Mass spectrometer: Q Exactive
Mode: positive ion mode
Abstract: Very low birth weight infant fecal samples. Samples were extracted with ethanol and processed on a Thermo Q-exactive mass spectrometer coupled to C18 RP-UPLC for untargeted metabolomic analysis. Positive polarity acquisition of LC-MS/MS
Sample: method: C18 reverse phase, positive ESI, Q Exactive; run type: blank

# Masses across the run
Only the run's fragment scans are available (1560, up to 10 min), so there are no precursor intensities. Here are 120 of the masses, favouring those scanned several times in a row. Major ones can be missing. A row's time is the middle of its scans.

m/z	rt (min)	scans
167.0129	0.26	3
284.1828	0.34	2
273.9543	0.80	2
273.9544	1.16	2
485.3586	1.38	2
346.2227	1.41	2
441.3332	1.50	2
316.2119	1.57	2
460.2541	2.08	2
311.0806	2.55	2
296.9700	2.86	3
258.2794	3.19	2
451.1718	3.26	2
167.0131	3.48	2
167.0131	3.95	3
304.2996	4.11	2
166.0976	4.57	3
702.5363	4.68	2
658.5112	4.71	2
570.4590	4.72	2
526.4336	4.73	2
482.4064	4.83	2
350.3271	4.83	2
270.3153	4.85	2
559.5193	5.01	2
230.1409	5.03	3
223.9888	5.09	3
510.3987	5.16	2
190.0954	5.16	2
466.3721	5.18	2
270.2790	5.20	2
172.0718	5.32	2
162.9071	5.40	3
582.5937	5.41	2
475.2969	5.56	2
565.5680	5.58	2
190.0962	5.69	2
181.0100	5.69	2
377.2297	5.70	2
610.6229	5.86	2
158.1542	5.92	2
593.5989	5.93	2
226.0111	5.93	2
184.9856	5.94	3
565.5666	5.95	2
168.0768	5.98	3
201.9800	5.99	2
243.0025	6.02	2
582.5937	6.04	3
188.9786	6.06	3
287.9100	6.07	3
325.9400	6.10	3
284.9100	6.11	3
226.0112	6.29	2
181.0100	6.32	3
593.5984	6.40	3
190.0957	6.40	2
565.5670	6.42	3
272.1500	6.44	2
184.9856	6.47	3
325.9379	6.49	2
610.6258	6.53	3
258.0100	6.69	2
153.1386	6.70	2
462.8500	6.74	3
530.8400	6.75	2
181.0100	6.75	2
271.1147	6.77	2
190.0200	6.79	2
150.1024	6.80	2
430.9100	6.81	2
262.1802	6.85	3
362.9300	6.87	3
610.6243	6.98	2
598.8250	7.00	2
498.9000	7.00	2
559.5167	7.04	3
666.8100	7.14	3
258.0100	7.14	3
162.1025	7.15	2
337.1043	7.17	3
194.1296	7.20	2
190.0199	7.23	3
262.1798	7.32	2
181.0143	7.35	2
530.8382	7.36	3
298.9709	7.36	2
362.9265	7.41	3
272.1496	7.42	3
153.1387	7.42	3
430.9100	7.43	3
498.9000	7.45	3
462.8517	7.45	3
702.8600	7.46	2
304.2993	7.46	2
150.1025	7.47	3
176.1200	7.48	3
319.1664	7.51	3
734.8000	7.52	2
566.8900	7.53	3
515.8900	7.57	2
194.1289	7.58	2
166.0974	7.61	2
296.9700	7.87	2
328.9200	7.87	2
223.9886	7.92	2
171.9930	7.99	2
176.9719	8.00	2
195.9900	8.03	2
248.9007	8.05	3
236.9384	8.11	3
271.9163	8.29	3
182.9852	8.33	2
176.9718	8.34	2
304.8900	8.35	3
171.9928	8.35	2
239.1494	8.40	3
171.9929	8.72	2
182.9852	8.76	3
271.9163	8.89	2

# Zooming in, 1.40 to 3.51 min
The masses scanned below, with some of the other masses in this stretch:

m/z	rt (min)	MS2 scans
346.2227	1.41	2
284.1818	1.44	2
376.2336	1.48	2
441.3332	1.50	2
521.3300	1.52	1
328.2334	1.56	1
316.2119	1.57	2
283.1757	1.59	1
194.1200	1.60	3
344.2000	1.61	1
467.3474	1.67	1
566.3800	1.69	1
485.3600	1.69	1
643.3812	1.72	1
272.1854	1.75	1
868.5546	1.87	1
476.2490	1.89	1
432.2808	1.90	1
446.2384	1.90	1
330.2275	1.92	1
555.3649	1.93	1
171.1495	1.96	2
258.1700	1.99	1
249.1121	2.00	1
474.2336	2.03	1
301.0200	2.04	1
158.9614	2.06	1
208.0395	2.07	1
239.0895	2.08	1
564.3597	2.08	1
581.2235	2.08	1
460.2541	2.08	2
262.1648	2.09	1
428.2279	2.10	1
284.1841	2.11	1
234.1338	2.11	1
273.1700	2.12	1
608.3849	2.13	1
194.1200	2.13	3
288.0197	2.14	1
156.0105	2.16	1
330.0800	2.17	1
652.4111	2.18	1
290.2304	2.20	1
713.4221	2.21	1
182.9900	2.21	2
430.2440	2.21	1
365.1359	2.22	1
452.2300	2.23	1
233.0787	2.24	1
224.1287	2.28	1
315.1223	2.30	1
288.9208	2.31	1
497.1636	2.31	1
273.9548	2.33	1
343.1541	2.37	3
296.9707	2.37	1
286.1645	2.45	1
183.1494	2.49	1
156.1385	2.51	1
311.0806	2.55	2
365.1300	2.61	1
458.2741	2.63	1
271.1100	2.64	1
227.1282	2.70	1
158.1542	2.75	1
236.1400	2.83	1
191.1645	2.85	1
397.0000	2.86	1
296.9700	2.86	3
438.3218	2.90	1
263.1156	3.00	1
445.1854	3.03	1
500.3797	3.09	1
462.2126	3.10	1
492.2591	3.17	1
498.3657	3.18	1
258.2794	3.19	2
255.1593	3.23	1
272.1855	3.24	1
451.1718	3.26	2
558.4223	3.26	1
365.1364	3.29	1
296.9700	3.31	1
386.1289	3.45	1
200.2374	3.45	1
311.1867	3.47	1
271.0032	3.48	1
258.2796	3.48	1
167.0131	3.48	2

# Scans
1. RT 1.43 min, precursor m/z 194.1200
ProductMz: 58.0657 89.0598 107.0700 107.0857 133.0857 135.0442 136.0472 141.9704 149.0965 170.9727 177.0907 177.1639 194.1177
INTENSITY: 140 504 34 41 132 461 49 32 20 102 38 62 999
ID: Ion C11H16NO2+, likely [M+H]+ of C11H15NO2; structure open. Confidence 0.88.
Peak assignments: 194.1177 = C11H16NO2+ (precursor); 177.0907 = C11H13O2+ loss of NH3; 149.0965 = C10H13O+ loss of CH3NO; 135.0442 = C8H7O2+ loss of C3H9N; 107.0857 = C8H11+ loss of C3H5NO2; 58.0657 = C3H8N+

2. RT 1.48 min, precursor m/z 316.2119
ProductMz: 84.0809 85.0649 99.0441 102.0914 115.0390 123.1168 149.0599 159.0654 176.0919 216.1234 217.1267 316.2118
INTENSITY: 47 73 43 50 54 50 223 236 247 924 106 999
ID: Tentatively COC(=O)CCC(=O)OCCN1C(C)(C)CC(O)CC1(C)C (C16H29NO5, [M+H]+). Confidence 0.64.
Candidates for C16H29NO5 [M+H]+, with the chance of each: COC(=O)CCC(=O)OCCN1C(C)(C)CC(O)CC1(C)C: 0.64; C=C(CC(=O)OC)OOCCN1C(C)(C)CC(O)CC1(C)C: 0.06; COC(=O)CCC(=O)OCCN1C(C)(C)CCC(O)C1(C)C: 0.03; none of these: 0.27
Peak assignments: 316.2118 = C16H30NO5+ (precursor); 216.1234 = C10H18NO4+; 176.0919 = C7H14NO4+; 159.0654 = C7H11O4+; 149.0599 = C9H9O2+; 123.1168 = C9H15+; 115.0390 = C5H7O3+; 102.0914 = C5H12NO+; 99.0441 = C5H7O2+; 85.0649 = C5H9O+; 84.0809 = C5H10N+

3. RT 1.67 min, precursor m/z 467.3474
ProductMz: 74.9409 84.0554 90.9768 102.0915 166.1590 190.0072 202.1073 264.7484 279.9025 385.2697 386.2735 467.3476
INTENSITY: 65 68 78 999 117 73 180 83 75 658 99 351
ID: Best ion formula, uncertain: C26H47N2O5+. This ion alone may not settle the call. Confidence 0.85.
Peak assignments: 467.3476 = C26H47N2O5+ (precursor); 385.2697 = C20H37N2O5+ loss of C6H10; 202.1073 = C9H16NO4+; 166.1590 = C11H20N+; 102.0915 = C5H12NO+

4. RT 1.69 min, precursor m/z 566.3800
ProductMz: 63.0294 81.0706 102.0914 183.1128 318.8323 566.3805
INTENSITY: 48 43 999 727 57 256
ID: Formula candidates: C30H52N3O7+, score 0.09.

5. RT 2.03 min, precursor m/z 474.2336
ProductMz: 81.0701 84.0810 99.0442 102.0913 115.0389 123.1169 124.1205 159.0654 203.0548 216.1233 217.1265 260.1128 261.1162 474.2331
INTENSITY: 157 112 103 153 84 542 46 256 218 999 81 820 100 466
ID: Best ion formula, uncertain: C22H36NO10+. Confidence 0.70.
Peak assignments: 474.2331 = C22H36NO10+ (precursor); 260.1128 = C11H18NO6+; 216.1233 = C10H18NO4+; 203.0548 = C8H11O6+; 159.0654 = C7H11O4+; 123.1169 = C9H15+; 115.0389 = C5H7O3+; 102.0913 = C5H12NO+; 99.0442 = C5H7O2+; 84.0810 = C5H10N+; 81.0701 = C6H9+

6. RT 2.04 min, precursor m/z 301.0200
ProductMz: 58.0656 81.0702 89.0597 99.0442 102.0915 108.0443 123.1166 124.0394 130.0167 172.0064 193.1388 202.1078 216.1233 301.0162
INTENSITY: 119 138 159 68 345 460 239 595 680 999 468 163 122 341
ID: By mass alone: 89.0597 C4H9O2+, 81.0702 C6H9+, 58.0656 C3H8N+. Possible markers: 89.0597 (polyethylene glycol unit).

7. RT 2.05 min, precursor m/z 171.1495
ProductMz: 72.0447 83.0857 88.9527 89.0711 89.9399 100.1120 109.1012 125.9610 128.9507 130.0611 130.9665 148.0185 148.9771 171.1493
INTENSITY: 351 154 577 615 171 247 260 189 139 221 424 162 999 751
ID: Ion C9H19N2O+, likely [M+H]+ of C9H18N2O; structure open. Much of the strong signal is not assigned to this ion.

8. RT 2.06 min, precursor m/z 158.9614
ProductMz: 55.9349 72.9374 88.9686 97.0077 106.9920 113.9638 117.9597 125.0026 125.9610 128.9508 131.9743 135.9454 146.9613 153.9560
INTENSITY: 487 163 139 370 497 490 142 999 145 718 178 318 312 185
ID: Reads as salt cluster ion. Confidence 0.80.

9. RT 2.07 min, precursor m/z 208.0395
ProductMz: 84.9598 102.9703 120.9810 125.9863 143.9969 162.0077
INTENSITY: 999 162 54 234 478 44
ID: Reads as calcium adduct ion (CaC7H10N3O2+). Confidence 0.80.

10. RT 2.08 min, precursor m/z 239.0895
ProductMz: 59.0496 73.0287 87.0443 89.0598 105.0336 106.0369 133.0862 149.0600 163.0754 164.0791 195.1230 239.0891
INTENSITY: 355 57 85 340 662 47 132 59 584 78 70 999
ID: Tentatively Lactone G (AA-DEG), O=C1CCCCC(=O)OCCOCCO1 (C10H16O5, [M+Na]+). This ion alone may not settle the call. Confidence 0.58.
Peak assignments: 239.0891 = C10H16NaO5+ (precursor); 163.0754 = C10H11O2+; 149.0600 = C9H9O2+; 133.0862 = C6H13O3+; 105.0336 = C7H5O+; 89.0598 = C4H9O2+; 87.0443 = C4H7O2+; 73.0287 = C3H5O2+; 59.0496 = C3H7O+

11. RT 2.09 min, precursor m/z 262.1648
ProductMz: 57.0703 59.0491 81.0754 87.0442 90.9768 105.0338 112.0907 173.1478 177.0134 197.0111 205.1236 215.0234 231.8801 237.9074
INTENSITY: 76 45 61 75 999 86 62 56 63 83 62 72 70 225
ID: Best ion formula, uncertain: C12H24NO5+. A better scan would help confirm this.

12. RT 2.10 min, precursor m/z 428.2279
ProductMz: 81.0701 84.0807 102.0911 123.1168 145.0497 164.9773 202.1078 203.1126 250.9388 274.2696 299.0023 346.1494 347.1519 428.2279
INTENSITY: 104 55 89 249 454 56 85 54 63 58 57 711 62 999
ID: Best ion formula, uncertain: C19H35NNaO8+. This ion alone may not settle the call. Confidence 0.79.
Peak assignments: 428.2279 = C19H35NNaO8+ (precursor); 202.1078 = C9H16NO4+; 145.0497 = C6H9O4+; 123.1168 = C9H15+; 102.0911 = C5H12NO+; 84.0807 = C5H10N+; 81.0701 = C6H9+

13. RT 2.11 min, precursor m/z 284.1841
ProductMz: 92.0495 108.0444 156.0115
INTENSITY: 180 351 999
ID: Ion formula C13H27NNaO4+; adduct and structure open. This ion alone may not settle the call. Much of the strong signal is not assigned to this ion.

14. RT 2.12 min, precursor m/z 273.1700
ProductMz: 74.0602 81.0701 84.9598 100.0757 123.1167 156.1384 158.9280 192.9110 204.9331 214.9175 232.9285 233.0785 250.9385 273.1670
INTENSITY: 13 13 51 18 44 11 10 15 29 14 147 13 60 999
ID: By mass alone: 123.1167 C9H15+, 81.0701 C6H9+, 74.0602 C3H8NO+.

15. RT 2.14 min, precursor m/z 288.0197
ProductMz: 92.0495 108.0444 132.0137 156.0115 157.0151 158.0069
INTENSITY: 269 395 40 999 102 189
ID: Tentatively Cc1onc(NS(=O)(=O)c2ccc(N)cc2)c1Cl (C10H10ClN3O3S, [M+H]+). Confidence 0.67.
Candidates for C10H10ClN3O3S [M+H]+, with the chance of each: Cc1onc(NS(=O)(=O)c2ccc(N)cc2)c1Cl: 0.67; none of these: 0.33
Peak assignments: 156.0115 = C6H6NO2S+; 108.0444 = C6H6NO+; 92.0495 = C6H6N+

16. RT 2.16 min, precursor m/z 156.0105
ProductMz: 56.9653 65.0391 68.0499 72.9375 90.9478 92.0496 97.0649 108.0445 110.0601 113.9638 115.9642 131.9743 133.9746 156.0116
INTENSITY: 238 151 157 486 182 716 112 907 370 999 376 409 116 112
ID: Ion C6H6NO2S+, likely [M+H]+ of C6H5NO2S; structure open. Confidence 0.82.
Peak assignments: 156.0116 = C6H6NO2S+ (precursor); 113.9638 = C3NO2S+ loss of C3H6; 108.0445 = C6H6NO+ loss of OS; 92.0496 = C6H6N+ loss of O2S; 68.0499 = C4H6N+ loss of C2O2S; 65.0391 = C5H5+ loss of CHNO2S

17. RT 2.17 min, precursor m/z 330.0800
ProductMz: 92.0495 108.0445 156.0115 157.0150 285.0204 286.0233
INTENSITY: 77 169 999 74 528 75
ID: Formula candidates: C17H16NO4S+, score 0.71. The first would be C17H15NO4S as [M+H]+. If C17H16NO4S+: fragment formulas: 285.0204 C15H9O4S+, 156.0115 C6H6NO2S+, 108.0445 C6H6NO+, 92.0495 C6H6N+.

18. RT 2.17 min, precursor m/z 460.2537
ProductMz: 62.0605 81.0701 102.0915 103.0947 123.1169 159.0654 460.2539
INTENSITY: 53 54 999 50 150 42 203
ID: Best ion formula, uncertain: C22H38NO9+. A better scan would help confirm this. Confidence 0.81.
Peak assignments: 460.2539 = C22H38NO9+ (precursor); 159.0654 = C7H11O4+; 123.1169 = C9H15+; 102.0915 = C5H12NO+; 81.0701 = C6H9+; 62.0605 = C2H8NO+

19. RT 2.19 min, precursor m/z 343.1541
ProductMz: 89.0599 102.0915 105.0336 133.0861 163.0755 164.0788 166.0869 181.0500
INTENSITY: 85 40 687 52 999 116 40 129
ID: Tentatively Di(propylene glycol) dibenzoate, CC(COCC(C)OC(=O)c1ccccc1)OC(=O)c1ccccc1 (C20H22O5, [M+H]+). Confidence 0.60.
Candidates for C20H22O5 [M+H]+, with the chance of each: Di(propylene glycol) dibenzoate, CC(COCC(C)OC(=O)c1ccccc1)OC(=O)c1ccccc1: 0.60; 2-(2-benzoyloxypropoxy)propyl benzoate, CC(COC(=O)c1ccccc1)OCC(C)OC(=O)c1ccccc1: 0.11; 3-(3-benzoyloxypropoxy)propyl benzoate, O=C(OCCCOCCCOC(=O)c1ccccc1)c1ccccc1: 0.10; 2-(1-benzoyloxypropan-2-yloxy)propyl benzoate, CC(COC(=O)c1ccccc1)OC(C)COC(=O)c1ccccc1: 0.09; none of these: 0.10
Peak assignments: 181.0500 = C9H9O4+; 163.0755 = C10H11O2+; 105.0336 = C7H5O+

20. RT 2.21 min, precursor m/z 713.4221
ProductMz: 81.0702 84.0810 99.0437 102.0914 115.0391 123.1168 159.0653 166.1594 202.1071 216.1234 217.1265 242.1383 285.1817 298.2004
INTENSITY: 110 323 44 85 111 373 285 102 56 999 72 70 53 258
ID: Best ion formula, uncertain: C36H61N2O12+. Confidence 0.67.
Peak assignments: 298.2004 = C16H28NO4+; 285.1817 = C14H25N2O4+; 242.1383 = C12H20NO4+; 216.1234 = C10H18NO4+; 202.1071 = C9H16NO4+; 166.1594 = C11H20N+; 159.0653 = C7H11O4+; 123.1168 = C9H15+; 115.0391 = C5H7O3+; 102.0914 = C5H12NO+; 99.0437 = C5H7O2+; 84.0810 = C5H10N+; 81.0702 = C6H9+

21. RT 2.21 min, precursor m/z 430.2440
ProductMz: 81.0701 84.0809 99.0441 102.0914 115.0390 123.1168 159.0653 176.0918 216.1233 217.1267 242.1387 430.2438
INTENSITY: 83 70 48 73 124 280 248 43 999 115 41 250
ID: [M+H]+ of C21H35NO8, probably COC(=O)CCC(=O)OCCN1C(C)(C)CC(OC(=O)CCC(=O)OC)CC1(C)C. Confidence 0.78.
Candidates for C21H35NO8 [M+H]+, with the chance of each: COC(=O)CCC(=O)OCCN1C(C)(C)CC(OC(=O)CCC(=O)OC)CC1(C)C: 0.78; none of these: 0.22
Peak assignments: 430.2438 = C21H36NO8+ (precursor); 242.1387 = C12H20NO4+; 216.1233 = C10H18NO4+; 176.0918 = C7H14NO4+; 159.0653 = C7H11O4+; 123.1168 = C9H15+; 115.0390 = C5H7O3+; 102.0914 = C5H12NO+; 99.0441 = C5H7O2+; 84.0809 = C5H10N+ tetrahydropyridinium (piperidine type); 81.0701 = C6H9+

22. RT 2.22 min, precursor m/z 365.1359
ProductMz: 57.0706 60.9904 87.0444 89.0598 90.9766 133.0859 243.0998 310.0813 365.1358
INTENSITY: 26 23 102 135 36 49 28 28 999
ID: Best ion formula, uncertain: C20H22NaO5+. Confidence 0.51.
Peak assignments: 365.1358 = C20H22NaO5+ (precursor); 310.0813 = C16H15NaO5+•; 243.0998 = C13H16NaO3+; 87.0444 = C4H7O2+; 57.0706 = C4H9+

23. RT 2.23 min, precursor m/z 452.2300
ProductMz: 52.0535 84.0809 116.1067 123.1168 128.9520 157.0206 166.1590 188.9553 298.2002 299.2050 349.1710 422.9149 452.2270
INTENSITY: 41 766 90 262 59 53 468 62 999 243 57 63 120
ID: By mass alone: 166.1590 C11H20N+, 123.1168 C9H15+, 84.0809 C5H10N+. Possible markers: 84.0809 (lysine or pipecolate immonium).

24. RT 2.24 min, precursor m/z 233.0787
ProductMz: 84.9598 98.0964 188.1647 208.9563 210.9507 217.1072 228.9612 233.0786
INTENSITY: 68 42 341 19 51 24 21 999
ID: Reads as inorganic or metal-containing ion. A better scan would help confirm this. Confidence 0.78.

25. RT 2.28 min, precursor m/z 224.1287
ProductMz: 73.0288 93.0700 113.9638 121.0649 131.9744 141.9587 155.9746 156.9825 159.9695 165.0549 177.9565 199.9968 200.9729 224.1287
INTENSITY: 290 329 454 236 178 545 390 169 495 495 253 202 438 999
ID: Ion formula C12H18NO3+; adduct and structure open. A better scan would help confirm this. Much of the strong signal is not assigned to this ion.

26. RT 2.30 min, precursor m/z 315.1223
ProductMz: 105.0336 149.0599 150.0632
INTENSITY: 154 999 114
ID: [M+H]+ of C18H18O5, probably Diethylene glycol dibenzoate, O=C(OCCOCCOC(=O)c1ccccc1)c1ccccc1. Confidence 0.84.
Candidates for C18H18O5 [M+H]+, with the chance of each: Diethylene glycol dibenzoate, O=C(OCCOCCOC(=O)c1ccccc1)c1ccccc1: 0.84; none of these: 0.16
Peak assignments: 149.0599 = C9H9O2+; 105.0336 = C7H5O+ benzoyl

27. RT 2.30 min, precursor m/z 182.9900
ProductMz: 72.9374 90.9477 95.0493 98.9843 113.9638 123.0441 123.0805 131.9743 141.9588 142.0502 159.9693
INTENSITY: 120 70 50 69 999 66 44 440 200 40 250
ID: Reads as inorganic or metal-containing ion. A better scan would help confirm this. Confidence 0.78.

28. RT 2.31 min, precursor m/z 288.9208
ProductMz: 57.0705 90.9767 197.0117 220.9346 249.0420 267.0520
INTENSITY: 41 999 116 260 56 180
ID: Reads as inorganic or metal-containing ion. Confidence 0.80.

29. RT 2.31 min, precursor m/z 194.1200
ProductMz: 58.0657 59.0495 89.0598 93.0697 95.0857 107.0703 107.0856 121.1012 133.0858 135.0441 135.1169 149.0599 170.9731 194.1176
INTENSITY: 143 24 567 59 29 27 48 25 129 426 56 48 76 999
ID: Ion C11H16NO2+, likely [M+H]+ of C11H15NO2; structure open. Confidence 0.87.
Peak assignments: 194.1176 = C11H16NO2+ (precursor); 149.0599 = C9H9O2+ loss of C2H7N; 135.1169 = C10H15+ loss of CHNO2; 135.0441 = C8H7O2+ loss of C3H9N; 121.1012 = C9H13+ loss of C2H3NO2; 107.0856 = C8H11+ loss of C3H5NO2; 95.0857 = C7H11+ loss of C4H5NO2; 93.0697 = C7H9+; 59.0495 = C3H7O+; 58.0657 = C3H8N+

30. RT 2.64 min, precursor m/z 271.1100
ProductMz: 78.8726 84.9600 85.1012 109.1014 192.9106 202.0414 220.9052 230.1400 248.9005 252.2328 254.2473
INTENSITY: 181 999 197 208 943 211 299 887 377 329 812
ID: By mass alone: 109.1014 C8H13+, 85.1012 C6H13+.

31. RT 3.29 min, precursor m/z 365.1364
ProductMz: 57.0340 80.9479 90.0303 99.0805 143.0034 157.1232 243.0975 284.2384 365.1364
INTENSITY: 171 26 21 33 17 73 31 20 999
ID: Best ion formula, uncertain: C20H22NaO5+. A better scan would help confirm this. Confidence 0.68.
Peak assignments: 365.1364 = C20H22NaO5+ (precursor); 157.1232 = C9H17O2+; 99.0805 = C6H11O+; 57.0340 = C3H5O+

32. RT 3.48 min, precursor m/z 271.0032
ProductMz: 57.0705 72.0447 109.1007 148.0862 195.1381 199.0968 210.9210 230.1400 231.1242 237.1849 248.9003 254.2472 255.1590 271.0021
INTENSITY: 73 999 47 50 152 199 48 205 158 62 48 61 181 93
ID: By mass alone: 57.0705 C4H9+.

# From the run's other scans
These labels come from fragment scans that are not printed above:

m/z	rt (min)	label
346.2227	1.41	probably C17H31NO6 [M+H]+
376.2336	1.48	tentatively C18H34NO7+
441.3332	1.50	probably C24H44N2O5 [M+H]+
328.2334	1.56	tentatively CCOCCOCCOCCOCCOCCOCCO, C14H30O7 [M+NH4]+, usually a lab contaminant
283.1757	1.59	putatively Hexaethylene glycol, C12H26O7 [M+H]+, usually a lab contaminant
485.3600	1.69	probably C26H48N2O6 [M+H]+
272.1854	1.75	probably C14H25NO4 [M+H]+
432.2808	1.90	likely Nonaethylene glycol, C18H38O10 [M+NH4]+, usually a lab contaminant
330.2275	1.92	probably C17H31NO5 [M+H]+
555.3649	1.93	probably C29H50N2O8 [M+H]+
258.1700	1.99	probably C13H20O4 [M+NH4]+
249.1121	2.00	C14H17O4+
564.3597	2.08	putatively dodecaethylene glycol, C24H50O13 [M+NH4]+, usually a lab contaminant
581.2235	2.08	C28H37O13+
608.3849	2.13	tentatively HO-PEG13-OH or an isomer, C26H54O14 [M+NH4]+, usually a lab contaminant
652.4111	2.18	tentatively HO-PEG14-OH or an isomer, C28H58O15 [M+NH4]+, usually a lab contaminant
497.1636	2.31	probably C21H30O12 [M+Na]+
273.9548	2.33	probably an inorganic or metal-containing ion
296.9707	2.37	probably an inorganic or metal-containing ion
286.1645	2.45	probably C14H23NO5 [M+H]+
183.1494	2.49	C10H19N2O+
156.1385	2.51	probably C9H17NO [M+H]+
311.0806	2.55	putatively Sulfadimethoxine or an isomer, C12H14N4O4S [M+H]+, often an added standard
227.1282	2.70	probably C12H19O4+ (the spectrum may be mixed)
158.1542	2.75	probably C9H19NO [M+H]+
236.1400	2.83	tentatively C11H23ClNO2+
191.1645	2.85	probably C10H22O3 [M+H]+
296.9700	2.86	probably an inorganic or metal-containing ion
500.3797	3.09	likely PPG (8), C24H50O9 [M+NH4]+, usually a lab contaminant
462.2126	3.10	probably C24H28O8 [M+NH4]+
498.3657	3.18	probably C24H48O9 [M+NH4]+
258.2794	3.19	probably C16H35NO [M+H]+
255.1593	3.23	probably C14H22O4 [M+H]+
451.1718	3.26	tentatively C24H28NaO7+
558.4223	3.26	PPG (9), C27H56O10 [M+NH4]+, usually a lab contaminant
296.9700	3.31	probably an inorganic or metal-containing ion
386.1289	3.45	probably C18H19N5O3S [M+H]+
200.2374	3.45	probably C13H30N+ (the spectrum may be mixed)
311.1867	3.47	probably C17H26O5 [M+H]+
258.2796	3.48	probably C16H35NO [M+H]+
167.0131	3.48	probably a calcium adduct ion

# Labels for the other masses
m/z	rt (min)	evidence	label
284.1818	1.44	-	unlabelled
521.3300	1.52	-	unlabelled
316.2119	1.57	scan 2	tentatively COC(=O)CCC(=O)OCCN1C(C)(C)CC(O)CC1(C)C, C16H29NO5 [M+H]+, usually a lab contaminant
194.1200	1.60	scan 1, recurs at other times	probably C11H15NO2 [M+H]+ (perhaps background, or a peak's tail)
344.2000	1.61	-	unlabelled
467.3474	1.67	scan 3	tentatively C26H47N2O5+
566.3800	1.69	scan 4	unlabelled
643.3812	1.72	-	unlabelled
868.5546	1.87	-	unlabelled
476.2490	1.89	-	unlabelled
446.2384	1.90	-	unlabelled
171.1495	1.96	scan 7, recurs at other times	probably C9H18N2O [M+H]+ (the spectrum may be mixed) (perhaps background, or a peak's tail)
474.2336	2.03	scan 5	tentatively C22H36NO10+
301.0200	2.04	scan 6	unlabelled
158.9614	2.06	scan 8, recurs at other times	probably a salt cluster ion (perhaps background, or a peak's tail)
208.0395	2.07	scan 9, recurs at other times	probably a calcium adduct ion (perhaps background, or a peak's tail)
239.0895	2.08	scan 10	tentatively Lactone G (AA-DEG), C10H16O5 [M+Na]+, usually a lab contaminant
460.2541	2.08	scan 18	tentatively C22H38NO9+
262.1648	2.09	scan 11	tentatively C12H24NO5+
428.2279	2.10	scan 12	tentatively C19H35NNaO8+
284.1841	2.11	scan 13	probably C13H27NNaO4+ (the spectrum may be mixed)
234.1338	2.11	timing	probably [M+NH4]+ of the molecule that gives 239.0895 (tentatively Lactone G (AA-DEG)), usually a lab contaminant
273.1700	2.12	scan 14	unlabelled
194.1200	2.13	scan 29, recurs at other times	probably C11H15NO2 [M+H]+ (perhaps background, or a peak's tail)
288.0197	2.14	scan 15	tentatively Cc1onc(NS(=O)(=O)c2ccc(N)cc2)c1Cl, C10H10ClN3O3S [M+H]+, often an added standard
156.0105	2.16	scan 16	probably C6H5NO2S [M+H]+
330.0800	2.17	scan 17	unlabelled
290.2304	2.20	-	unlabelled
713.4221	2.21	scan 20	tentatively C36H61N2O12+
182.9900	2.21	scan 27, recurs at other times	probably an inorganic or metal-containing ion (perhaps background, or a peak's tail)
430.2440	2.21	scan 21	likely COC(=O)CCC(=O)OCCN1C(C)(C)CC(OC(=O)CCC(=O)OC)CC1(C)C, C21H35NO8 [M+H]+, usually a lab contaminant
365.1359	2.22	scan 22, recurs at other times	tentatively C20H22NaO5+ (perhaps background, or a peak's tail)
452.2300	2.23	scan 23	unlabelled
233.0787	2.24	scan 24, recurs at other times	probably an inorganic or metal-containing ion (perhaps background, or a peak's tail)
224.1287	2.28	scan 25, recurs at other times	probably C12H18NO3+ (the spectrum may be mixed) (perhaps background, or a peak's tail)
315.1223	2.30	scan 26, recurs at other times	likely Diethylene glycol dibenzoate, C18H18O5 [M+H]+, usually a lab contaminant (perhaps background, or a peak's tail)
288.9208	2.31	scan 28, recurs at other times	probably an inorganic or metal-containing ion (perhaps background, or a peak's tail)
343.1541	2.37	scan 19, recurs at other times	tentatively Di(propylene glycol) dibenzoate, C20H22O5 [M+H]+, usually a lab contaminant (perhaps background, or a peak's tail)
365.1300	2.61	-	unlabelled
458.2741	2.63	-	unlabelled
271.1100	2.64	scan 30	unlabelled
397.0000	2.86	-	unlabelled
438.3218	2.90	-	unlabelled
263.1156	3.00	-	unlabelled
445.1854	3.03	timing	probably [M+H]+ of the molecule that gives 462.2126 (C24H28O8)
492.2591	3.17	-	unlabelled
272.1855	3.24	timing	probably [M+NH4]+ of the molecule that gives 255.1593 (C14H22O4)
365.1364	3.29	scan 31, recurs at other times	tentatively C20H22NaO5+ (perhaps background, or a peak's tail)
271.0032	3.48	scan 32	unlabelled

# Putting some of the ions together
- At 2.08 min, 2 masses probably come from one molecule, tentatively Lactone G (AA-DEG) (C10H16O5), usually a lab contaminant: 239.0895 [M+Na]+ and 234.1338 [M+NH4]+.
- At 3.10 min, 2 masses probably come from one molecule, C24H28O8: 462.2126 [M+NH4]+ and 445.1854 [M+H]+.
- At 3.23 min, 2 masses probably come from one molecule, C14H22O4: 255.1593 [M+H]+ and 272.1855 [M+NH4]+.